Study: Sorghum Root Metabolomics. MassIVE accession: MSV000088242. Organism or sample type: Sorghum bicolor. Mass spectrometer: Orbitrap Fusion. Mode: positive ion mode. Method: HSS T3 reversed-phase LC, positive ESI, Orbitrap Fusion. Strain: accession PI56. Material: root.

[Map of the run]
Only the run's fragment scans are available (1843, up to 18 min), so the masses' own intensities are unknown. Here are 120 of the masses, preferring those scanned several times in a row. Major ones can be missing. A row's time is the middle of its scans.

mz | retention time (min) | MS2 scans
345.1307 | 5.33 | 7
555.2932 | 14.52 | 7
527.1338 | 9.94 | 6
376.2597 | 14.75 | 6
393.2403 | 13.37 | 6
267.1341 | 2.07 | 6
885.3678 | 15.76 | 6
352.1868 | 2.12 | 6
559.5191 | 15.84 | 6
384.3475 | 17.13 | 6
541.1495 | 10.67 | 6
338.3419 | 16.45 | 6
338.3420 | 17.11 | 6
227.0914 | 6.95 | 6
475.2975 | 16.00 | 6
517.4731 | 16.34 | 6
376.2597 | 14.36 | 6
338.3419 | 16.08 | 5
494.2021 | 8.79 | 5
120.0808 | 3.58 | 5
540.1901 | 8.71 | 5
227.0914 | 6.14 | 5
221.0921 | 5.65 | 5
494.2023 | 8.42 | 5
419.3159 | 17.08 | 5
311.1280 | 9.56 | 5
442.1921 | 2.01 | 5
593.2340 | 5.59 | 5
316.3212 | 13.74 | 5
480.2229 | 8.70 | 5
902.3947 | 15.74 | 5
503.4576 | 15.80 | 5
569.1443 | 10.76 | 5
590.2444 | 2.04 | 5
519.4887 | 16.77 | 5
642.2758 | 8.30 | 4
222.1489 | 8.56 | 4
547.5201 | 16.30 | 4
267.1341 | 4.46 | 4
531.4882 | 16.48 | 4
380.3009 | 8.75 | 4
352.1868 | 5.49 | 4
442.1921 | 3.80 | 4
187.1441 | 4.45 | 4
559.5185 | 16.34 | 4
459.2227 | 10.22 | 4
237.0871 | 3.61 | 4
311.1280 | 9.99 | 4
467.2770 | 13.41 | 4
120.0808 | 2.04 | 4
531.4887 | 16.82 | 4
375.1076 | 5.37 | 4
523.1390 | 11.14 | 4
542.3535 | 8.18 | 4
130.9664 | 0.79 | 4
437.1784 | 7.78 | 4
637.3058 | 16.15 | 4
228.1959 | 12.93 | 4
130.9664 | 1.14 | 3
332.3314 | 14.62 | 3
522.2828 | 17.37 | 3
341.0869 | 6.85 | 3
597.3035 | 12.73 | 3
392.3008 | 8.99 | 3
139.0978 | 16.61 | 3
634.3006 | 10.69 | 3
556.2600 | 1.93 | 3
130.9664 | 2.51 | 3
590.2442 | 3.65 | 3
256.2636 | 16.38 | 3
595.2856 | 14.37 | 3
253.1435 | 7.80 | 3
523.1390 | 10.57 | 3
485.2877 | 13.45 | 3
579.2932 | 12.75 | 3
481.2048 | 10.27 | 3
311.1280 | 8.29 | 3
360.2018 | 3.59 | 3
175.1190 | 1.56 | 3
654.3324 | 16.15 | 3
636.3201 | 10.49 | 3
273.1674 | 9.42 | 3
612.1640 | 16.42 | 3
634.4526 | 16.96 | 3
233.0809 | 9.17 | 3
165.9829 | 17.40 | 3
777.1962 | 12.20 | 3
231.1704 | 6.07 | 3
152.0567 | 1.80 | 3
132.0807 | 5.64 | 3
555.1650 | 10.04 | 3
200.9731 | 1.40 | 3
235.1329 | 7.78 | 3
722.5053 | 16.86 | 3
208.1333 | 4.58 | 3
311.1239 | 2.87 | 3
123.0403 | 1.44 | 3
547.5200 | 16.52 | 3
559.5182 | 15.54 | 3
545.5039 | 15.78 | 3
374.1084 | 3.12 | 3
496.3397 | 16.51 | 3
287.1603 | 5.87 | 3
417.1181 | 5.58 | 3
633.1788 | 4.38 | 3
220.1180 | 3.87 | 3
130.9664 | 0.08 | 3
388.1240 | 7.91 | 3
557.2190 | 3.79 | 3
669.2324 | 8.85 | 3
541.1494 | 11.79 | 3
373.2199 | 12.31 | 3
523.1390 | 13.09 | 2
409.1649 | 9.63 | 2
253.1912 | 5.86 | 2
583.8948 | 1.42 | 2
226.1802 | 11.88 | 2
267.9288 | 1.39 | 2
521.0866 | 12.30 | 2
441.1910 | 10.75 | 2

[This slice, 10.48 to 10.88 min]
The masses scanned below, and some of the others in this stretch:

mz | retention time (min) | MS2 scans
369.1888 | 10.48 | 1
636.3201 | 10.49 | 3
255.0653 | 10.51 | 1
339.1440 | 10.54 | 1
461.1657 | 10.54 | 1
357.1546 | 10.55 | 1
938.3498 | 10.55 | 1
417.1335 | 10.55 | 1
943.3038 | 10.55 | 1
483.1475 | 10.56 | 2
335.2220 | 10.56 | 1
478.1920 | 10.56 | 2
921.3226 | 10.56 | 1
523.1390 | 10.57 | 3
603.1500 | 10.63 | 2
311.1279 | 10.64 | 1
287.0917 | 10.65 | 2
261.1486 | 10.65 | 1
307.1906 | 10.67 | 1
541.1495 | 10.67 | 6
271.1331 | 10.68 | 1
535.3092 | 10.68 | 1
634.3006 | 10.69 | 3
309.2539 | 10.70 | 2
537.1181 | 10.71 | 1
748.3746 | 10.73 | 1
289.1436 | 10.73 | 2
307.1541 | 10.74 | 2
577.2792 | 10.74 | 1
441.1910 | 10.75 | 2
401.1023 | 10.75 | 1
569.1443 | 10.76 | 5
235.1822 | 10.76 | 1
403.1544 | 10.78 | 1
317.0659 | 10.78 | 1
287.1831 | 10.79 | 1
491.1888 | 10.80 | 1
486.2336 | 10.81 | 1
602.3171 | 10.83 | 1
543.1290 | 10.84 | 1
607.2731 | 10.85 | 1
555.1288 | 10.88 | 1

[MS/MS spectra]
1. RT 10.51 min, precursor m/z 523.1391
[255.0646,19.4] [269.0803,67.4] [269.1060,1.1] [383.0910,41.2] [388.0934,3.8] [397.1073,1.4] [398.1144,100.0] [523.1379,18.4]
Tentative composition C31H23O8+. Another ion of the same compound would help confirm this.
Fragment ions:
  523.1379 = precursor
  398.1144 = C25H18O5+•
  383.0910 = C24H15O5+
  269.0803 = C16H13O4+
  255.0646 = C15H11O4+

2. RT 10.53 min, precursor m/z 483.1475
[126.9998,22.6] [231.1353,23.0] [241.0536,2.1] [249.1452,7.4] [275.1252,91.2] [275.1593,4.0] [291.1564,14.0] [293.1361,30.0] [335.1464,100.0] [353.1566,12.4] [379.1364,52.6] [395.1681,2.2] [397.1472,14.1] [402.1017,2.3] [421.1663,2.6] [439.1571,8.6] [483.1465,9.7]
Likely formula C20H28O12 ([M+Na]+, ion C20H28NaO12+).
Fragment ions:
  483.1465 = precursor
  439.1571 = C19H28NaO10+ (loss of CO2)
  397.1472 = C19H25O9+ (loss of CH3NaO3)
  379.1364 = C19H23O8+
  353.1566 = C16H26NaO7+
  291.1564 = C15H24NaO4+
  275.1252 = C14H20NaO4+
  249.1452 = C13H22NaO3+
  231.1353 = C13H20NaO2+
  126.9998 = C3H4NaO4+

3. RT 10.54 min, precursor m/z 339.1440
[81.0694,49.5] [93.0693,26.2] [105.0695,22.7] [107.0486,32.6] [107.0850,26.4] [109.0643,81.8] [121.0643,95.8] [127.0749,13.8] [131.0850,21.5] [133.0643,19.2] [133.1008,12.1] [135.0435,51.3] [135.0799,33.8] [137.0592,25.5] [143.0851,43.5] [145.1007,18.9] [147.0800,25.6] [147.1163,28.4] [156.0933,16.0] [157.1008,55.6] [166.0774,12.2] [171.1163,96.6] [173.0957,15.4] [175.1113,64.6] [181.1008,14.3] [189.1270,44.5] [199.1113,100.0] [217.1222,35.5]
Likely formula C17H22O7 ([M+H]+, ion C17H23O7+).
Fragment ions:
  217.1222 = C14H17O2+
  199.1113 = C14H15O+
  189.1270 = C13H17O+
  181.1008 = C14H13+
  175.1113 = C12H15O+
  173.0957 = C12H13O+
  171.1163 = C13H15+
  166.0774 = C13H10+•
  157.1008 = C12H13+
  156.0933 = C12H12+•
  147.1163 = C11H15+
  147.0800 = C10H11O+
  145.1007 = C11H13+
  143.0851 = C11H11+
  137.0592 = C8H9O2+
  135.0799 = C9H11O+
  135.0435 = C8H7O2+
  133.1008 = C10H13+
  133.0643 = C9H9O+
  131.0850 = C10H11+
  127.0749 = C7H11O2+
  121.0643 = C8H9O+
  109.0643 = C7H9O+
  107.0850 = C8H11+
  107.0486 = C7H7O+
  105.0695 = C8H9+
  93.0693 = C7H9+
  81.0694 = C6H9+

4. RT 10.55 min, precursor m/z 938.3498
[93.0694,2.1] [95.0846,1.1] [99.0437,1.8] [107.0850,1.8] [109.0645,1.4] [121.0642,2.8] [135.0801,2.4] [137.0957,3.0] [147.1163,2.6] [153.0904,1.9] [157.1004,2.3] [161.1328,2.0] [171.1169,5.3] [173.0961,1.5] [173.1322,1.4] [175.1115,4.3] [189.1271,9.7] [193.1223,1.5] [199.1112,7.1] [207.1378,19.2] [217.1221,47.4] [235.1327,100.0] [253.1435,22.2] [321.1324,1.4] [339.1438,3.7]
Tentative composition C40H60NO24+. Another ion of the same compound would help confirm this.
Fragment ions:
  253.1435 = C14H21O4+
  235.1327 = C14H19O3+
  217.1221 = C14H17O2+
  207.1378 = C13H19O2+
  199.1112 = C14H15O+
  189.1271 = C13H17O+
  175.1115 = C12H15O+
  171.1169 = C13H15+

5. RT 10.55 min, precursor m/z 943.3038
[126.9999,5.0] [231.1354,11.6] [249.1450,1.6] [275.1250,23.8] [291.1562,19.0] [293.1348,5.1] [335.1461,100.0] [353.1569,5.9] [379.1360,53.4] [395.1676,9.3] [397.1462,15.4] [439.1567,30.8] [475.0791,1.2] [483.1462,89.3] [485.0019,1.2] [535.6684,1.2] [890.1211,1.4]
Comes out with scan 2, and together they fit one molecule, C20H28O12, as [M+Na]+ there and [2M+Na]+ here. The ion is then C40H56NaO24+.
Fragment ions:
  483.1462 = C20H28NaO12+
  439.1567 = C19H28NaO10+
  397.1462 = C17H26NaO9+
  395.1676 = C20H27O8+
  379.1360 = C17H24NaO8+
  335.1461 = C16H24NaO6+
  293.1348 = C14H22NaO5+
  291.1562 = C15H24NaO4+
  275.1250 = C14H20NaO4+
  231.1354 = C13H20NaO2+
  126.9999 = C3H4NaO4+

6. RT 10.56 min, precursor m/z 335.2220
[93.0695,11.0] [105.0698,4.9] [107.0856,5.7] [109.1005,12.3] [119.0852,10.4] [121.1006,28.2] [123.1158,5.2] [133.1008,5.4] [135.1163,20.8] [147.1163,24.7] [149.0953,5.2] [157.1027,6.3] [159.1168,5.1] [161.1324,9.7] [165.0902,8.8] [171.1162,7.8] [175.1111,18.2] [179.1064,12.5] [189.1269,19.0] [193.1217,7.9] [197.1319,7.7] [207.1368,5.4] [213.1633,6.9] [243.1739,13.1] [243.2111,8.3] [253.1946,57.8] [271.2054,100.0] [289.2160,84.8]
Likely formula C20H30O4 ([M+H]+, ion C20H31O4+).
Fragment ions:
  289.2160 = C19H29O2+ (loss of CH2O2)
  271.2054 = C19H27O+ (loss of CH2O2 + H2O)
  253.1946 = C19H25+
  243.1739 = C17H23O+ (loss of C3H8O3)
  213.1633 = C16H21+
  207.1368 = C13H19O2+
  193.1217 = C12H17O2+
  189.1269 = C13H17O+
  179.1064 = C11H15O2+
  175.1111 = C12H15O+
  171.1162 = C13H15+
  165.0902 = C10H13O2+
  161.1324 = C12H17+
  159.1168 = C12H15+
  149.0953 = C10H13O+
  147.1163 = C11H15+
  135.1163 = C10H15+
  133.1008 = C10H13+
  123.1158 = C9H15+
  121.1006 = C9H13+
  119.0852 = C9H11+
  109.1005 = C8H13+
  107.0856 = C8H11+
  105.0698 = C8H9+
  93.0695 = C7H9+
Chance of each structure for C20H30O4 [M+H]+:
  C=CC1(C)CC(O)C2(CCC3C(C)(C(=O)O)CCCC3(C)C2=O)C1: 0.11
  8alpha-8-Hydroxy-12-oxo-13-abieten-18-oic acid, CC(C)C1=CC2(O)CCC3C(C)(C(=O)O)CCCC3(C)C2CC1=O: 0.05
  CC1C(=O)C23CCC4C(C)(C(=O)O)CCCC4(C)C2(O)CCC1C3: 0.04
  something else: 0.80

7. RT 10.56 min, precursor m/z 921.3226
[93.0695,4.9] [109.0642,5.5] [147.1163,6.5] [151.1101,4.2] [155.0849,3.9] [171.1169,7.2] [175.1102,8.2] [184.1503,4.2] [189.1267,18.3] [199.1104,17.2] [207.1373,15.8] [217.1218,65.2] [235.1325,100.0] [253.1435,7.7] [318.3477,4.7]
Tentative composition C40H57O24+. Another ion of the same compound would help confirm this.
Fragment ions:
  235.1325 = C14H19O3+
  217.1218 = C14H17O2+
  207.1373 = C13H19O2+
  199.1104 = C14H15O+
  189.1267 = C13H17O+
  175.1102 = C12H15O+
  171.1169 = C13H15+
  147.1163 = C11H15+
  109.0642 = C7H9O+
  93.0695 = C7H9+

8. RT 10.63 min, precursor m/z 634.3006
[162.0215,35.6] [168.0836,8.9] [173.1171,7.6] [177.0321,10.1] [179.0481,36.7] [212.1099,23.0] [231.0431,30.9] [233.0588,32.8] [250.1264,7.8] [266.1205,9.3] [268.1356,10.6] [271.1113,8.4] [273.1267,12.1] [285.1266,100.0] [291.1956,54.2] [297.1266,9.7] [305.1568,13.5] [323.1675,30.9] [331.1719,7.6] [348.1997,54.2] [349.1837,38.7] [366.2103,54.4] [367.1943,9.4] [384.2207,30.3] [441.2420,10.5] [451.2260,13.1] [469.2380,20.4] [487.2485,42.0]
Tentative composition C28H48N3O11S+.
Fragment ions:
  487.2485 = C26H37N3O4S+•
  469.2380 = C19H37N2O11+
  451.2260 = C19H35N2O10+
  441.2420 = C18H37N2O10+
  384.2207 = C16H34NO9+
  367.1943 = C16H31O9+
  366.2103 = C16H32NO8+
  349.1837 = C16H29O8+
  348.1997 = C16H30NO7+
  331.1719 = C20H27O2S+
  271.1113 = C20H15O+
  268.1356 = C14H22NO2S+
  266.1205 = C14H20NO2S+
  212.1099 = C11H18NOS+
  173.1171 = C9H17O3+
  168.0836 = C9H14NS+
  162.0215 = C5H8NO3S+

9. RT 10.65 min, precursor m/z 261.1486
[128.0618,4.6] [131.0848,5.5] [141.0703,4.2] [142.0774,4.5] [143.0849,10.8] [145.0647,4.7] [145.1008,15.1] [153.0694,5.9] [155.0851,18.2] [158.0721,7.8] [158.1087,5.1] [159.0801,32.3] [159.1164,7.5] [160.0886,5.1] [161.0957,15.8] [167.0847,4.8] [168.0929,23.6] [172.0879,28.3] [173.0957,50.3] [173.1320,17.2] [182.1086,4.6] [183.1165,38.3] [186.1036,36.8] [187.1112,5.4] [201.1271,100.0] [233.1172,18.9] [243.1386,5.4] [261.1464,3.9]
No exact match. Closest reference: 3-(2,2-dimethyl(2H-3,4,5,6-tetrahydropyran-4-yl))-3-(4-methylphenyl)propanoic acid, Cc1ccc(C(CC(=O)O)C2CCOC(C)(C)C2)cc1 ([M+H-H2O]+ 259.1693), shifted by +1.9793 (+O -CH2). (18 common, 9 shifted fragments) That gives C16H21O3+. The scaffold is a hypothesis.
Fragment ions:
  261.1464 = precursor
  201.1271 = C14H17O+ (loss of C2H4O2)
  187.1112 = C13H15O+ (loss of C3H6O2)
  186.1036 = C13H14O+•
  183.1165 = C14H15+ (loss of C2H6O3)
  173.1320 = C13H17+ (loss of C3H4O3)
  173.0957 = C12H13O+ (loss of C4H8O2)
  172.0879 = C12H12O+•
  167.0847 = C13H11+
  161.0957 = C11H13O+
  159.1164 = C12H15+
  159.0801 = C11H11O+
  155.0851 = C12H11+
  145.1008 = C11H13+
  145.0647 = C10H9O+
  143.0849 = C11H11+
  141.0703 = C11H9+
  131.0848 = C10H11+

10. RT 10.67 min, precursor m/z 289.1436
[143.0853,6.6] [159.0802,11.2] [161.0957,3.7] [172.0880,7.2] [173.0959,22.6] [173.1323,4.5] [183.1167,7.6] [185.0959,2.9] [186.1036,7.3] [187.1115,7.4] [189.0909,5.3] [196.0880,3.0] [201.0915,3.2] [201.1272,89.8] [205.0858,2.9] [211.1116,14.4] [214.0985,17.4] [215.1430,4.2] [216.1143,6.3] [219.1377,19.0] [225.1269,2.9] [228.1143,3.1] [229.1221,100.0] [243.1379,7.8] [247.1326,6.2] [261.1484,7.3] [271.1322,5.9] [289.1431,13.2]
Composition C17H21O4+; not identified further.
Fragment ions:
  289.1431 = precursor
  271.1322 = C17H19O3+ (loss of H2O)
  261.1484 = C16H21O3+ (loss of CO)
  247.1326 = C15H19O3+ (loss of C2H2O)
  243.1379 = C16H19O2+ (loss of CH2O2)
  229.1221 = C15H17O2+ (loss of C2H4O2)
  219.1377 = C14H19O2+ (loss of C3H2O2)
  215.1430 = C15H19O+ (loss of C2H2O3)
  214.0985 = C14H14O2+•
  211.1116 = C15H15O+ (loss of C2H6O3)
  201.1272 = C14H17O+ (loss of C3H4O3)
  189.0909 = C12H13O2+
  187.1115 = C13H15O+
  183.1167 = C14H15+
  173.1323 = C13H17+
  173.0959 = C12H13O+
  159.0802 = C11H11O+
  143.0853 = C11H11+

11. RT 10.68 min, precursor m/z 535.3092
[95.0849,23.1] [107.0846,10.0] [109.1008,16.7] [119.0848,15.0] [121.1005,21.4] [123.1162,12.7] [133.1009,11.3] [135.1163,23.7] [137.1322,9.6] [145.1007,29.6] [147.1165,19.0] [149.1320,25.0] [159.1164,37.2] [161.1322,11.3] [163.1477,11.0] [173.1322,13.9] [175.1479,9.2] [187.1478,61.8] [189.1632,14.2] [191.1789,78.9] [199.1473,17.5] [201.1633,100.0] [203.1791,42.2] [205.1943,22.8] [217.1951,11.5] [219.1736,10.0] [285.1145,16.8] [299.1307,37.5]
Tentative formulas, best first: C30H47O6S+ 0.84. The first would be C30H46O6S as [M+H]+. Assuming C30H47O6S+: peaks explained: 299.1307 C15H23O4S+, 285.1145 C14H21O4S+, 219.1736 C15H23O+, 217.1951 C16H25+, 205.1943 C15H25+, 203.1791 C15H23+, 201.1633 C15H21+, 199.1473 C15H19+, 191.1789 C14H23+, 189.1632 C14H21+, 187.1478 C14H19+, 175.1479 C13H19+, 173.1322 C13H17+, 163.1477 C12H19+, 161.1322 C12H17+, 159.1164 C12H15+, 149.1320 C11H17+, 147.1165 C11H15+, 145.1007 C11H13+, 137.1322 C10H17+, 135.1163 C10H15+, 133.1009 C10H13+, 123.1162 C9H15+, 121.1005 C9H13+, 119.0848 C9H11+, 109.1008 C8H13+, 107.0846 C8H11+, 95.0849 C7H11+. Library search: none.

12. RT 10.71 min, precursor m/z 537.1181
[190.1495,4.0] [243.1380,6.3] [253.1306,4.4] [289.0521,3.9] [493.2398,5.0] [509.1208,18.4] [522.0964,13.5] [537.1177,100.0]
Tentative composition C31H21O9+. A better scan would help confirm this.

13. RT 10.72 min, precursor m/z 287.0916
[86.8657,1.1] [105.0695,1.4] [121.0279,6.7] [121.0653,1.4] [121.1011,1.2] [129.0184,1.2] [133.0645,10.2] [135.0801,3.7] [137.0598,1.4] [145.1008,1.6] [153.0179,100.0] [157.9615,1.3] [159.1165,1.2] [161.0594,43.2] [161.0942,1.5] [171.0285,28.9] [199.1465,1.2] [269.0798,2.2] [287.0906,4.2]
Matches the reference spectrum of isosakuranetin. Formula C16H14O5, ion [M+H]+, structure COc1ccc(C2CC(=O)c3c(O)cc(O)cc3O2)cc1.
Fragment ions:
  287.0906 = precursor
  171.0285 = C7H7O5+
  161.0594 = C10H9O2+
  153.0179 = C7H5O4+
  137.0598 = C8H9O2+
  135.0801 = C9H11O+
  133.0645 = C9H9O+
  121.0653 = C8H9O+

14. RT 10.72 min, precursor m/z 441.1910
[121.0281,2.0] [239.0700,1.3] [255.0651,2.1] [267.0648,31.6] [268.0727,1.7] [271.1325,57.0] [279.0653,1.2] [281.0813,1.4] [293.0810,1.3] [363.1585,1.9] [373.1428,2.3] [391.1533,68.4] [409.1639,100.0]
Likely formula C25H28O7 ([M+H]+, ion C25H29O7+).
Fragment ions:
  409.1639 = C24H25O6+ (loss of CH4O)
  391.1533 = C24H23O5+
  271.1325 = C17H19O3+
  267.0648 = C16H11O4+

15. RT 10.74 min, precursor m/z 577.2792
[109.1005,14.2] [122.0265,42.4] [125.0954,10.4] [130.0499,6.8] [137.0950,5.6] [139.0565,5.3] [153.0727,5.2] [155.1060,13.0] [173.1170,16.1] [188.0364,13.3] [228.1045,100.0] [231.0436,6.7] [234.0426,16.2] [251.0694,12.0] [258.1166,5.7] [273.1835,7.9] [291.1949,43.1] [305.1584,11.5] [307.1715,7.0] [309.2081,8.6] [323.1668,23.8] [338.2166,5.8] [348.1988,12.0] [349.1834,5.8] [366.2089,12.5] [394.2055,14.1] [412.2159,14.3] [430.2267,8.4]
Fragments with one fitting formula: 173.1170 C9H17O3+, 155.1060 C9H15O2+, 130.0499 C5H8NO3+, 125.0954 C8H13O+, 109.1005 C8H13+. Formula: undetermined. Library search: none.

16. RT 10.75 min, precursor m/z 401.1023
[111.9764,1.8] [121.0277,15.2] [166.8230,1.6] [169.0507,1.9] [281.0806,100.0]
Tentative composition C24H17O6+.
Fragment ions:
  281.0806 = C17H13O4+
  121.0277 = C7H5O2+
Chance of each structure for C24H16O6 [M+H]+:
  (7-acetyl-4-oxo-2-phenylchromen-3-yl) 2-hydroxybenzoate, CC(=O)c1ccc2c(=O)c(OC(=O)c3ccccc3O)c(-c3ccccc3)oc2c1: 0.12
  something else: 0.88

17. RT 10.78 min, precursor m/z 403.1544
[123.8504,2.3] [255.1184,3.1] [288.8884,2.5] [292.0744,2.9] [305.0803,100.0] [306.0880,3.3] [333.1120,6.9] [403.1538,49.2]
Formula: undetermined. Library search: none.

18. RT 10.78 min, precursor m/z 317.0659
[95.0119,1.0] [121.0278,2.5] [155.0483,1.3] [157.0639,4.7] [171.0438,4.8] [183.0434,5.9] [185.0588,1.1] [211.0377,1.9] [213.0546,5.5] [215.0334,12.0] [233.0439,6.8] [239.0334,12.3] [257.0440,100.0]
Composition C16H13O7+; not identified further.
Fragment ions:
  257.0440 = C14H9O5+ (loss of C2H4O2)
  233.0439 = C12H9O5+ (loss of C4H4O2)
  215.0334 = C12H7O4+
  213.0546 = C13H9O3+
  183.0434 = C12H7O2+
  171.0438 = C11H7O2+
  157.0639 = C11H9O+

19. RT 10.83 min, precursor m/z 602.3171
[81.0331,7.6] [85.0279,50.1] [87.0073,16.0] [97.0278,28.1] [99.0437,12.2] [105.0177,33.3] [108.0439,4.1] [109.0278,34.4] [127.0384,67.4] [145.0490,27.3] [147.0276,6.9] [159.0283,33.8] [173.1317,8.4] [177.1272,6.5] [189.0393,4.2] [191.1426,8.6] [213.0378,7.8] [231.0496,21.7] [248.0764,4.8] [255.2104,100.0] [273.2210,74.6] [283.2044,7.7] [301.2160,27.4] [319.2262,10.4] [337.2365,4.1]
Likely formula C29H44O12 ([M+NH4]+, ion C29H48NO12+).
Fragment ions:
  337.2365 = C20H33O4+
  319.2262 = C20H31O3+
  301.2160 = C20H29O2+
  283.2044 = C20H27O+
  273.2210 = C19H29O+
  255.2104 = C19H27+
  248.0764 = C9H14NO7+
  231.0496 = C9H11O7+
  213.0378 = C9H9O6+
  191.1426 = C13H19O+
  189.0393 = C7H9O6+
  177.1272 = C12H17O+
  173.1317 = C13H17+
  159.0283 = C6H7O5+
  147.0276 = C5H7O5+
  145.0490 = C6H9O4+
  127.0384 = C6H7O3+
  109.0278 = C6H5O2+
  105.0177 = C3H5O4+
  99.0437 = C5H7O2+
  97.0278 = C5H5O2+
  87.0073 = C3H3O3+
  85.0279 = C4H5O2+
  81.0331 = C5H5O+

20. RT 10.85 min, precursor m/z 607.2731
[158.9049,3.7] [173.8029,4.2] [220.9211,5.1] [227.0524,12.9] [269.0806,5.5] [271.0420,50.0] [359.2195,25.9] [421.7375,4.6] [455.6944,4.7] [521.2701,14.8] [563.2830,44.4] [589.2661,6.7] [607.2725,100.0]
Elutes with scan 19, and the two masses fit one molecule, C29H44O12, as [M+NH4]+ there and [M+Na]+ here. So this ion is probably C29H44NaO12+.
Fragment ions:
  607.2725 = precursor
  521.2701 = C26H42NaO9+ (loss of C3H2O3)
  359.2195 = C22H31O4+
  271.0420 = C9H12NaO8+
  269.0806 = C16H13O4+
  227.0524 = C8H12NaO6+

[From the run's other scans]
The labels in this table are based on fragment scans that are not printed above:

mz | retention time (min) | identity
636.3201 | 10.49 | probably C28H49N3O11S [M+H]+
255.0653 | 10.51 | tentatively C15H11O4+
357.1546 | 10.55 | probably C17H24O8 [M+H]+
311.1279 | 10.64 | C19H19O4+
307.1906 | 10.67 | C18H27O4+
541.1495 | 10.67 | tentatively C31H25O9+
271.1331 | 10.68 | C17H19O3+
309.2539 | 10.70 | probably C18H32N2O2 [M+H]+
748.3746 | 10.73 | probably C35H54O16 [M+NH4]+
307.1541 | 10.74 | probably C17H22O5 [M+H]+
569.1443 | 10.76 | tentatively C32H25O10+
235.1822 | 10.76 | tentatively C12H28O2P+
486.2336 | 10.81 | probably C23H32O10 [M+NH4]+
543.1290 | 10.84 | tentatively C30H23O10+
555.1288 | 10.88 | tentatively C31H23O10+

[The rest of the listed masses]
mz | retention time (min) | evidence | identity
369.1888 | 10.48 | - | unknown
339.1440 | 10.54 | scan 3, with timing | probably [M+H-H2O]+ of the molecule that gives 357.1546 (C17H24O8)
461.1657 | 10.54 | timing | probably [M+H]+ of the molecule that gives 483.1475 (C20H28O12)
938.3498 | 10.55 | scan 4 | tentatively C40H60NO24+
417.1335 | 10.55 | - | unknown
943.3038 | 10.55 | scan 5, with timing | probably [2M+Na]+ of the molecule that gives 483.1475 (C20H28O12)
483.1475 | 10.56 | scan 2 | probably C20H28O12 [M+Na]+
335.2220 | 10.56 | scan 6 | probably C20H30O4 [M+H]+
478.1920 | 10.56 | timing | probably [M+NH4]+ of the molecule that gives 483.1475 (C20H28O12)
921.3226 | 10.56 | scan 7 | tentatively C40H57O24+
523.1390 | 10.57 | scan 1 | tentatively C31H23O8+
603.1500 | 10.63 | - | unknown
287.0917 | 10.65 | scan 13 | putatively isosakuranetin, C16H14O5 [M+H]+
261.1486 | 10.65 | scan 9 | C16H21O3+
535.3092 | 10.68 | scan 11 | unknown
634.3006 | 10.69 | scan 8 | tentatively C28H48N3O11S+
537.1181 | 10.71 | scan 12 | tentatively C31H21O9+
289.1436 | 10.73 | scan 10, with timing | probably [M+H-H2O]+ of the molecule that gives 307.1541 (C17H22O5)
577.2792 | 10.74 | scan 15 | unknown
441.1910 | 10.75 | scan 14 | probably C25H28O7 [M+H]+
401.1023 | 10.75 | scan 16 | tentatively C24H17O6+
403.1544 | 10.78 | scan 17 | unknown
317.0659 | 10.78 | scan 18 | C16H13O7+
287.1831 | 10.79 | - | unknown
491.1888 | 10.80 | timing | probably [M+Na]+ of the molecule that gives 486.2336 (C23H32O10)
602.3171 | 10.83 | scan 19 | probably C29H44O12 [M+NH4]+
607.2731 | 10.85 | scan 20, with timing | probably [M+Na]+ of the molecule that gives 602.3171 (C29H44O12)

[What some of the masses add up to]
- At 10.55 min, 2 masses probably come from one molecule, C17H24O8: 357.1546 [M+H]+ and 339.1440 [M+H-H2O]+.
- At 10.56 min, 4 masses probably come from one molecule, C20H28O12: 483.1475 [M+Na]+, 461.1657 [M+H]+, 478.1920 [M+NH4]+ and 943.3038 [2M+Na]+.
- At 10.74 min, 2 masses probably come from one molecule, C17H22O5: 307.1541 [M+H]+ and 289.1436 [M+H-H2O]+.
- At 10.81 min, 2 masses probably come from one molecule, C23H32O10: 486.2336 [M+NH4]+ and 491.1888 [M+Na]+.
- At 10.83 min, 2 masses probably come from one molecule, C29H44O12: 602.3171 [M+NH4]+ and 607.2731 [M+Na]+.